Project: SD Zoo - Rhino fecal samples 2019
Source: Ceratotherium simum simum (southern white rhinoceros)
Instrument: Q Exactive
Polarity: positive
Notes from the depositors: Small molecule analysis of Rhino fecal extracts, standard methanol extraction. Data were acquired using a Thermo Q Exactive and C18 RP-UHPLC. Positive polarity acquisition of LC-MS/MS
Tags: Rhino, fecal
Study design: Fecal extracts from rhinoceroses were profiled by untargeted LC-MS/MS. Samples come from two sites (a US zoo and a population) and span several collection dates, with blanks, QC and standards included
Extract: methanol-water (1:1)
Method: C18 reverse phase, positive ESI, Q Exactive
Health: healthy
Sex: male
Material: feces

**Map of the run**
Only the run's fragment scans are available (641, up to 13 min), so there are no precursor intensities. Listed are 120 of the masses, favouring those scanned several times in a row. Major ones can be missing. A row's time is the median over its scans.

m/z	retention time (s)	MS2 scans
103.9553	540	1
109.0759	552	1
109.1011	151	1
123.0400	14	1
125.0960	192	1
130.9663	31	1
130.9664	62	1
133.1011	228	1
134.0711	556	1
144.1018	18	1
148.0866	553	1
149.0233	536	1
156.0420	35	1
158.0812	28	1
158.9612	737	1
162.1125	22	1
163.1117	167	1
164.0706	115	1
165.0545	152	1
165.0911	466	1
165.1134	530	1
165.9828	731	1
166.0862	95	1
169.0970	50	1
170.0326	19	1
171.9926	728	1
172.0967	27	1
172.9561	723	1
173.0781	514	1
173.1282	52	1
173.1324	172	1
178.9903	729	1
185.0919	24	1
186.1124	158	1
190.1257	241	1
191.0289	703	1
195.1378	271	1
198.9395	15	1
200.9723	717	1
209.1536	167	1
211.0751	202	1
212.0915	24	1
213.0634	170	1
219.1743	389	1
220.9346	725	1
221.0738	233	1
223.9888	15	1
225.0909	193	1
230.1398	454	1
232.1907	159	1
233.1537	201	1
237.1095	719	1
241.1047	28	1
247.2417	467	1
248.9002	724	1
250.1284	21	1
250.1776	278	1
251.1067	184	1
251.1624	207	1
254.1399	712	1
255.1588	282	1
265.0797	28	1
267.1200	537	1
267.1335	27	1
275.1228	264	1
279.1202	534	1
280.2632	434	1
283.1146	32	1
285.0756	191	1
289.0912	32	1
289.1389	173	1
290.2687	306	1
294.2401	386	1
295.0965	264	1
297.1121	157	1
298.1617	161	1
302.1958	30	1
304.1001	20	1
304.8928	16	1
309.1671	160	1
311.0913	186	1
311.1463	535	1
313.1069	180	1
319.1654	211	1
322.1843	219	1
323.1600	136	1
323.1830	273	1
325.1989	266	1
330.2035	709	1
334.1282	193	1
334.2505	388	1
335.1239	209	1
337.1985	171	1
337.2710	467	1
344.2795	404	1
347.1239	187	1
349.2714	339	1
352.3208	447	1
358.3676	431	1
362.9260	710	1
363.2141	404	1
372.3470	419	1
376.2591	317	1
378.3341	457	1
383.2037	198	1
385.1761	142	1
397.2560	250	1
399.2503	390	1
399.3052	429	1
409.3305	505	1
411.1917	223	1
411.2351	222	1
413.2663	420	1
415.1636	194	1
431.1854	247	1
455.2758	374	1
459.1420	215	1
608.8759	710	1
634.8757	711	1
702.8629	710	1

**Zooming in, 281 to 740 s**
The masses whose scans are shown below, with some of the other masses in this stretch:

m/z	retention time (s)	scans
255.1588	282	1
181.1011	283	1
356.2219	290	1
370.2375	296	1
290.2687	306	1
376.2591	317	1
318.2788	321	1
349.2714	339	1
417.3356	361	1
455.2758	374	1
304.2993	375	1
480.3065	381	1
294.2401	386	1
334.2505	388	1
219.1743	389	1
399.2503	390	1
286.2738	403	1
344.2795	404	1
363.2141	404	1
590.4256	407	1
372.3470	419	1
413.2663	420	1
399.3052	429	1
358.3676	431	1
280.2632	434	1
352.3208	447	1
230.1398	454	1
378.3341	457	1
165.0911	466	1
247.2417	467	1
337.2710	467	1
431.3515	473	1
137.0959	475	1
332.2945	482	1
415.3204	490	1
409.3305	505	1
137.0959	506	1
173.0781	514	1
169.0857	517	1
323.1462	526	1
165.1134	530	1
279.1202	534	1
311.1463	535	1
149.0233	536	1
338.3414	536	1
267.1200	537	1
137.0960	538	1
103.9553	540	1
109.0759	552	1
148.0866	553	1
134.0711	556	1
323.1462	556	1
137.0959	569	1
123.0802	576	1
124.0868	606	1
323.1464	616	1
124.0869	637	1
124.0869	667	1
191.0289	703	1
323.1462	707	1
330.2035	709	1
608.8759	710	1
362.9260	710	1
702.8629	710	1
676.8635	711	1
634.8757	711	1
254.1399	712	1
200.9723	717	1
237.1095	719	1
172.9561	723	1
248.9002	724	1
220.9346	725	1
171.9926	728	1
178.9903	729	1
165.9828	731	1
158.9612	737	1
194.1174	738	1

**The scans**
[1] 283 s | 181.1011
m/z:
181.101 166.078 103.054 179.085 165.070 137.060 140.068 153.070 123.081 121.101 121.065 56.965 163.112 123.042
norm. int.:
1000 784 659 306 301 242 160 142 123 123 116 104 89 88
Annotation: Mass differences fit C2H4 to 153.070, C6H6 to 103.054. Best ion formula, uncertain: C14H13+.
Ranked candidates:
- 1,1-diphenylethanol, CC(O)(c1ccccc1)c1ccccc1 as [M+H-H2O]+, p=10%
- Stilbene, C(=Cc1ccccc1)c1ccccc1 as [M+H]+, p=4%
- other, p=86%

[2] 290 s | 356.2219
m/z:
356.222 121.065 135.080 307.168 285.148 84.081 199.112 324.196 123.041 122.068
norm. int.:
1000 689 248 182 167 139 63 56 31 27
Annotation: Ion formula C22H30NO3+; adduct and structure open.

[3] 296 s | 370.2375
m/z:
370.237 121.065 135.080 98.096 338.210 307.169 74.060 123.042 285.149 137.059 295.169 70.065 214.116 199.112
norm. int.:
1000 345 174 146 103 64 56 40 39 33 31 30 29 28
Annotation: Likely formula C23H31NO3 ([M+H]+, ion C23H32NO3+).

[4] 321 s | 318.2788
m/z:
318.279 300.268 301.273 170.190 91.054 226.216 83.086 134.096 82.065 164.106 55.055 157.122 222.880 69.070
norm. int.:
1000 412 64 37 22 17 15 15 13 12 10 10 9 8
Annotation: Fragment formulas: 300.268 C21H34N+, 226.216 C14H28NO+, 170.190 C11H24N+, 91.054 C7H7+. Ion formula C21H36NO+; adduct and structure open. Likely class: Organonitrogen compounds.

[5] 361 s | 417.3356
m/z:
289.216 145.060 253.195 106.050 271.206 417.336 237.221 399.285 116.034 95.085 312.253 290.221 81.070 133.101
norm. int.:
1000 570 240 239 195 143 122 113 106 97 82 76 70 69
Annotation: Assigned ions: 289.216 C19H29O2+, 271.206 C19H27O+. Best ion formula, uncertain: C27H45O3+.
Ranked candidates:
- CC(CO)CCC1OC2CC3C4CC=C5CC(O)CCC5(C)C4CCC3(C)C2C1C as [M+H]+, p=29%
- CC(C)CC1OC1C(C)C1(O)CCC2C3CC=C4CC(O)CCC4(C)C3CCC21C as [M+H]+, p=21%
- furost-5-en-3beta,22-diol, CC(C)CCC1(O)OC2CC3C4CC=C5CC(O)CCC5(C)C4CCC3(C)C2C1C as [M+H]+, p=11%
- CC(CO)CCC(O)C(C)C1C(O)CC2C3CC=C4CC(O)CCC4(C)C3CCC21C as [M+H-H2O]+, p=4%
- other, p=35%

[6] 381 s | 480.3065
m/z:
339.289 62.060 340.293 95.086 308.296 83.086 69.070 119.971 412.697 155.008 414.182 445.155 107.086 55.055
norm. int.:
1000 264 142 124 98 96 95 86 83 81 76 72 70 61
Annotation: Level 3: LPE 18:1 | C23H46NO7P | [M+H]+. Double-bond position and branching are not determined.

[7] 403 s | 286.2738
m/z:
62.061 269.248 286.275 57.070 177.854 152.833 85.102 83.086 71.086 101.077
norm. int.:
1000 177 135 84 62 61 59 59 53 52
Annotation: [M+H]+, C17H35NO2, CCCCCCCCCCCCCCC(=O)NCCO, Pentadecanoyl Ethanolamide [level 2] Lipid shorthand: NAE 15:0. The spectrum does not place double bonds or branches.

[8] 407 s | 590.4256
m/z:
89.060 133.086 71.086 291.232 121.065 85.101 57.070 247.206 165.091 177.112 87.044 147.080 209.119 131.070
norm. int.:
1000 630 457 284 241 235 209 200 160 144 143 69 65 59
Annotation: Likely formula C31H56O9 ([M+NH4]+, ion C31H60NO9+). Likely class: Phenol ethers.
Ranked candidates for C31H56O9 [M+NH4]+:
- CCCCCCCCCc1ccc(OCCOCCOCCOCCOCCOCCOCCOCCO)cc1, p=42%
- CCCCCCC(C)(C)c1ccc(OCCOCCOCCOCCOCCOCCOCCOCCO)cc1, p=7%
- CCC(C)CCC(CC)c1ccc(OCCOCCOCCOCCOCCOCCOCCOCCO)cc1, p=3%
- other, p=48%

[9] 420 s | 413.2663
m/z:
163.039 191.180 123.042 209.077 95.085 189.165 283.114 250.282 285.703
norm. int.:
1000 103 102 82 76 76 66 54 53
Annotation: Fragments with one fitting formula: 95.085 C7H11+. Candidate ion formulas, none certain: C24H38NaO4+ 0.10.

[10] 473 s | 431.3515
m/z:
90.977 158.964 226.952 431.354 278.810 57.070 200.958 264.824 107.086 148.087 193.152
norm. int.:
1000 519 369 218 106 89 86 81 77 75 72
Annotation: Fragments with one fitting formula: 148.087 C8H10N3+, 107.086 C8H11+.

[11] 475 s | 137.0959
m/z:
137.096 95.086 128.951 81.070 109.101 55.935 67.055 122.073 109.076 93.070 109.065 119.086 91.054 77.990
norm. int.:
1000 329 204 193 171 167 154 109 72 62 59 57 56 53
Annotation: Assigned ions: 109.101 C8H13+, 95.086 C7H11+, 81.070 C6H9+. Ion formula C9H13O+; adduct and structure open.

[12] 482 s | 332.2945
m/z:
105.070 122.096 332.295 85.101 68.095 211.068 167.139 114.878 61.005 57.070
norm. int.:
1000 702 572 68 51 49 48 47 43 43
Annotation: Assigned product ions: 122.096 C8H12N+, 105.070 C8H9+, 85.101 C6H13+. Likely formula C22H37NO ([M+H]+, ion C22H38NO+). Likely class: Fatty Acyls.

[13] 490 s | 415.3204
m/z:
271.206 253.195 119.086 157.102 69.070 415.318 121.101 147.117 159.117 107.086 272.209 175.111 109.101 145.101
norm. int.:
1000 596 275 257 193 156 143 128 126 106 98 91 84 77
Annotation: [M+H]+, C27H42O3, CC1CCC2(OC1)OC1CC3C4CC=C5CC(O)CCC5(C)C4CCC3(C)C1C2C, diosgenin [level 2]

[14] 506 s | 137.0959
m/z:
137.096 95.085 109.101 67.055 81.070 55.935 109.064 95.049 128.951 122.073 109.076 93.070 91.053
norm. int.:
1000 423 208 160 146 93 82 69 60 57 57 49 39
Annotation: Peaks explained: 109.101 C8H13+, 95.085 C7H11+, 67.055 C5H7+. Ion formula C9H13O+; adduct and structure open.

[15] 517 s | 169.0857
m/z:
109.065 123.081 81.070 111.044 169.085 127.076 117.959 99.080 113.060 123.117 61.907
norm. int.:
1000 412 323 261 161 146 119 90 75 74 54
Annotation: Likely formula C9H12O3 ([M+H]+, ion C9H13O3+).
Ranked candidates for C9H12O3 [M+H]+:
- 3-methyl-2-(3-oxobutyl)-2H-furan-5-one, CC(=O)CCC1OC(=O)C=C1C, p=40%
- 3,5-dimethyl-5-(2-oxopropyl)furan-2-one, CC(=O)CC1(C)C=C(C)C(=O)O1, p=10%
- CC(=O)CCC1=C(C)COC1=O (in silico), p=5%
- other, p=45%

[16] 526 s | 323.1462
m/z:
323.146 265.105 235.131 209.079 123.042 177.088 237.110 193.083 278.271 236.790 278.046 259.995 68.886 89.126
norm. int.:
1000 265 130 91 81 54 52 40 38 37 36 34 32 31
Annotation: Peaks explained: 265.105 C12H18NaO5+, 235.131 C12H20NaO3+, 209.079 C9H14NaO4+, 123.042 C5H8NaO2+. Likely formula C15H24O6 ([M+Na]+, ion C15H24NaO6+).
Ranked candidates for C15H24O6 [M+Na]+:
- C=CCOC1C(C2COC(C)(C)O2)OC2OC(C)(C)OC21, p=6%
- C=CCC1(O)C(C2COC(C)(C)O2)OC2OC(C)(C)OC21, p=6%
- C=CC1(O)C2OC(C)(C)OC2OC1(C)C1COC(C)(C)O1, p=3%
- other, p=85%

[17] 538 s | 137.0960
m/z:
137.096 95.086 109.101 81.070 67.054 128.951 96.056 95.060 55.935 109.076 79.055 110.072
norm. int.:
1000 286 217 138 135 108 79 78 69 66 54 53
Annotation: Ion formula C9H13O+; adduct and structure open.

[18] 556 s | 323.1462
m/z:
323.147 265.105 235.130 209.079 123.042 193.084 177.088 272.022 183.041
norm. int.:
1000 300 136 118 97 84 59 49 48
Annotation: Peaks explained: 265.105 C12H18NaO5+, 235.130 C12H20NaO3+, 209.079 C9H14NaO4+. Likely formula C15H24O6 ([M+Na]+, ion C15H24NaO6+).

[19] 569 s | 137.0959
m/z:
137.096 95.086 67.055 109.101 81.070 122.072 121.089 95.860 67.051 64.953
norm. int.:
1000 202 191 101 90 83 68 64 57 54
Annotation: Ion formula C9H13O+; adduct and structure open.
Ranked candidates for C9H12O [M+H]+:
- 7-oxatetracyclo[4.4.0.01,3.06,9]decane, C1CC23OCC2CC32CC12, p=11%
- 1-ethyl-3-oxatricyclo[3.2.1.02,4]oct-2(4)-ene, CCC12CCC(C1)C1=C2O1, p=7%
- 5-methylidene-4-oxatricyclo[4.3.0.03,8]nonane, C=C1OC2CC3CC2CC13, p=4%
- other, p=78%

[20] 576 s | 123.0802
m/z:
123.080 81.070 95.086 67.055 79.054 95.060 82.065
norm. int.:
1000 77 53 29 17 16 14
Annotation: Likely formula C8H10O ([M+H]+, ion C8H11O+). Likely class: Phenols.
Ranked candidates for C8H10O [M+H]+:
- 3,4-Xylenol, Cc1ccc(O)cc1C, p=8%
- 2,6-Xylenol, Cc1cccc(C)c1O, p=6%
- 4-Ethylphenol, CCc1ccc(O)cc1, p=5%
- 2,4-dimethylphenol, Cc1ccc(O)c(C)c1, p=4%
- 2,3-dimethylphenol, Cc1cccc(O)c1C, p=4%
- other, p=73%

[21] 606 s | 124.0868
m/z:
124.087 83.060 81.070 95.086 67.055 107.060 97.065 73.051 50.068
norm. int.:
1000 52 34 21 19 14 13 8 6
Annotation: Ion formula C6H10N3+; adduct and structure open.

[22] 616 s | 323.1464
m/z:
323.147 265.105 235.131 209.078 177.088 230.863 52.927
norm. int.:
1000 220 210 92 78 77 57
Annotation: Likely formula C15H24O6 ([M+Na]+, ion C15H24NaO6+).

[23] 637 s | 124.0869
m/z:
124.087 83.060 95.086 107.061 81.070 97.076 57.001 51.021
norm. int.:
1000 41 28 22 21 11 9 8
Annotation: Peaks explained: 107.061 C6H7N2+, 97.076 C5H9N2+, 83.060 C4H7N2+. Ion formula C6H10N3+; adduct and structure open.

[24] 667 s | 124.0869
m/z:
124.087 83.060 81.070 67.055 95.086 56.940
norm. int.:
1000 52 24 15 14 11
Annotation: Ion formula C6H10N3+; adduct and structure open.

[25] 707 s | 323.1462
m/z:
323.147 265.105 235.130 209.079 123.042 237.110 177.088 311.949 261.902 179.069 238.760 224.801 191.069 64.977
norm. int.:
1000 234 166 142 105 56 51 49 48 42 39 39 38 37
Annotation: Likely formula C15H24O6 ([M+Na]+, ion C15H24NaO6+).

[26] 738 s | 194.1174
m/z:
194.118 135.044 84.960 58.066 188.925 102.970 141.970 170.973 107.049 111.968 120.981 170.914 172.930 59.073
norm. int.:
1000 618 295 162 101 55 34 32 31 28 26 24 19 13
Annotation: Ion formula C11H16NO2+; adduct and structure open.
Ranked candidates for C11H16NO2 [M]+:
- (4-carboxyphenyl)methyl-trimethylazanium, C[N+](C)(C)Cc1ccc(C(=O)O)cc1, p=32%
- (3-carboxyphenyl)methyl-trimethylazanium, C[N+](C)(C)Cc1cccc(C(=O)O)c1, p=5%
- other, p=63%

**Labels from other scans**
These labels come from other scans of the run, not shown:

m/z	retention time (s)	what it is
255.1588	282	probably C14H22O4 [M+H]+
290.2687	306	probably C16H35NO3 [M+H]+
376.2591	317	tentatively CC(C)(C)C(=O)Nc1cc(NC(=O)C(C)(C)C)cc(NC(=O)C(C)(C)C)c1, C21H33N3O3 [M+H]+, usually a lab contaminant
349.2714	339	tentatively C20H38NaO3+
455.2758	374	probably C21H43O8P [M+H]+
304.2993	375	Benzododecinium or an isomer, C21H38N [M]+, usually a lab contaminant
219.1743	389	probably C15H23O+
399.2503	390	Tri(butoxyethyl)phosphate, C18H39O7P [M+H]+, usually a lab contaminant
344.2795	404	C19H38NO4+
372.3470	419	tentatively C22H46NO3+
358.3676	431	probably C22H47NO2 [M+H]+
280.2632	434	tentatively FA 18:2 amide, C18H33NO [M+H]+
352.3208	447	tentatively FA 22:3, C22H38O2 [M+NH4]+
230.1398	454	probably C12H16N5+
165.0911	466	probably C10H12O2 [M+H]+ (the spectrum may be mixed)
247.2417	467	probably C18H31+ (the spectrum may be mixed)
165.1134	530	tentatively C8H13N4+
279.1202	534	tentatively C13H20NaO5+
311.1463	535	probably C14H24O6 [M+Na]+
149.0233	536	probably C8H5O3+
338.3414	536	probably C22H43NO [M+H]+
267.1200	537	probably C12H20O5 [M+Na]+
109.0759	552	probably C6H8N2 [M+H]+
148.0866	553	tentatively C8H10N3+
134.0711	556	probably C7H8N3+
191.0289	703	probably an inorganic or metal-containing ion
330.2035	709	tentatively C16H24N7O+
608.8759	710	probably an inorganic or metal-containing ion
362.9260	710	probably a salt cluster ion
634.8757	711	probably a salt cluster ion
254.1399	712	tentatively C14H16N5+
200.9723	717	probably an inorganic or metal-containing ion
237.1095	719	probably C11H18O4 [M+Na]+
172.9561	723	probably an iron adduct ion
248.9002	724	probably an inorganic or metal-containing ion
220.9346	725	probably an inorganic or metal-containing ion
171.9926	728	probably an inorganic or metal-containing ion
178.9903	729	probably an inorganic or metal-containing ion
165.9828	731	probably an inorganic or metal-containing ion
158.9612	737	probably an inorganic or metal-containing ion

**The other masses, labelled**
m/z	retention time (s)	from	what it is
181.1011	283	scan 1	tentatively C14H13+
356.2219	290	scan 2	C22H30NO3+
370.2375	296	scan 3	probably C23H31NO3 [M+H]+
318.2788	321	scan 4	C21H36NO+
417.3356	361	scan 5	tentatively C27H45O3+
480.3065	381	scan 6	LPE 18:1, C23H46NO7P [M+H]+
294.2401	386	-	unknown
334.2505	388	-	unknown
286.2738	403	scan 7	putatively Pentadecanoyl Ethanolamide or an isomer, C17H35NO2 [M+H]+
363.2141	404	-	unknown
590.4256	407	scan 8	probably C31H56O9 [M+NH4]+
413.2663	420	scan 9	unknown
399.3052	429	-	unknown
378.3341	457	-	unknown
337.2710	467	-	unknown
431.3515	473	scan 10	unknown
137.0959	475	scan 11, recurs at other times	C9H13O+ (perhaps background, or a peak's tail)
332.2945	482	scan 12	probably C22H37NO [M+H]+
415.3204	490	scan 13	putatively diosgenin, C27H42O3 [M+H]+
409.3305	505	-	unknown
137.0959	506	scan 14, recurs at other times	C9H13O+ (perhaps background, or a peak's tail)
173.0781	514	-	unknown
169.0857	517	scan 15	probably C9H12O3 [M+H]+
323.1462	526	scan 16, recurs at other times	probably C15H24O6 [M+Na]+ (perhaps background, or a peak's tail)
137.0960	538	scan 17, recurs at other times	C9H13O+ (perhaps background, or a peak's tail)
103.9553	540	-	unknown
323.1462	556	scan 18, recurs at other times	probably C15H24O6 [M+Na]+ (perhaps background, or a peak's tail)
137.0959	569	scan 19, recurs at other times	C9H13O+ (perhaps background, or a peak's tail)
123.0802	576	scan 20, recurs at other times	probably C8H10O [M+H]+ (perhaps background, or a peak's tail)
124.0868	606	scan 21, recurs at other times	C6H10N3+ (perhaps background, or a peak's tail)
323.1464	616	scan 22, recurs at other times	probably C15H24O6 [M+Na]+ (perhaps background, or a peak's tail)
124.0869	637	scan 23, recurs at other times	C6H10N3+ (perhaps background, or a peak's tail)
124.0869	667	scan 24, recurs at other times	C6H10N3+ (perhaps background, or a peak's tail)
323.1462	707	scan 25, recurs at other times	probably C15H24O6 [M+Na]+ (perhaps background, or a peak's tail)
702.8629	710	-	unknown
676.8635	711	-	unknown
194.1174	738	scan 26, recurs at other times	C11H16NO2+ (perhaps background, or a peak's tail)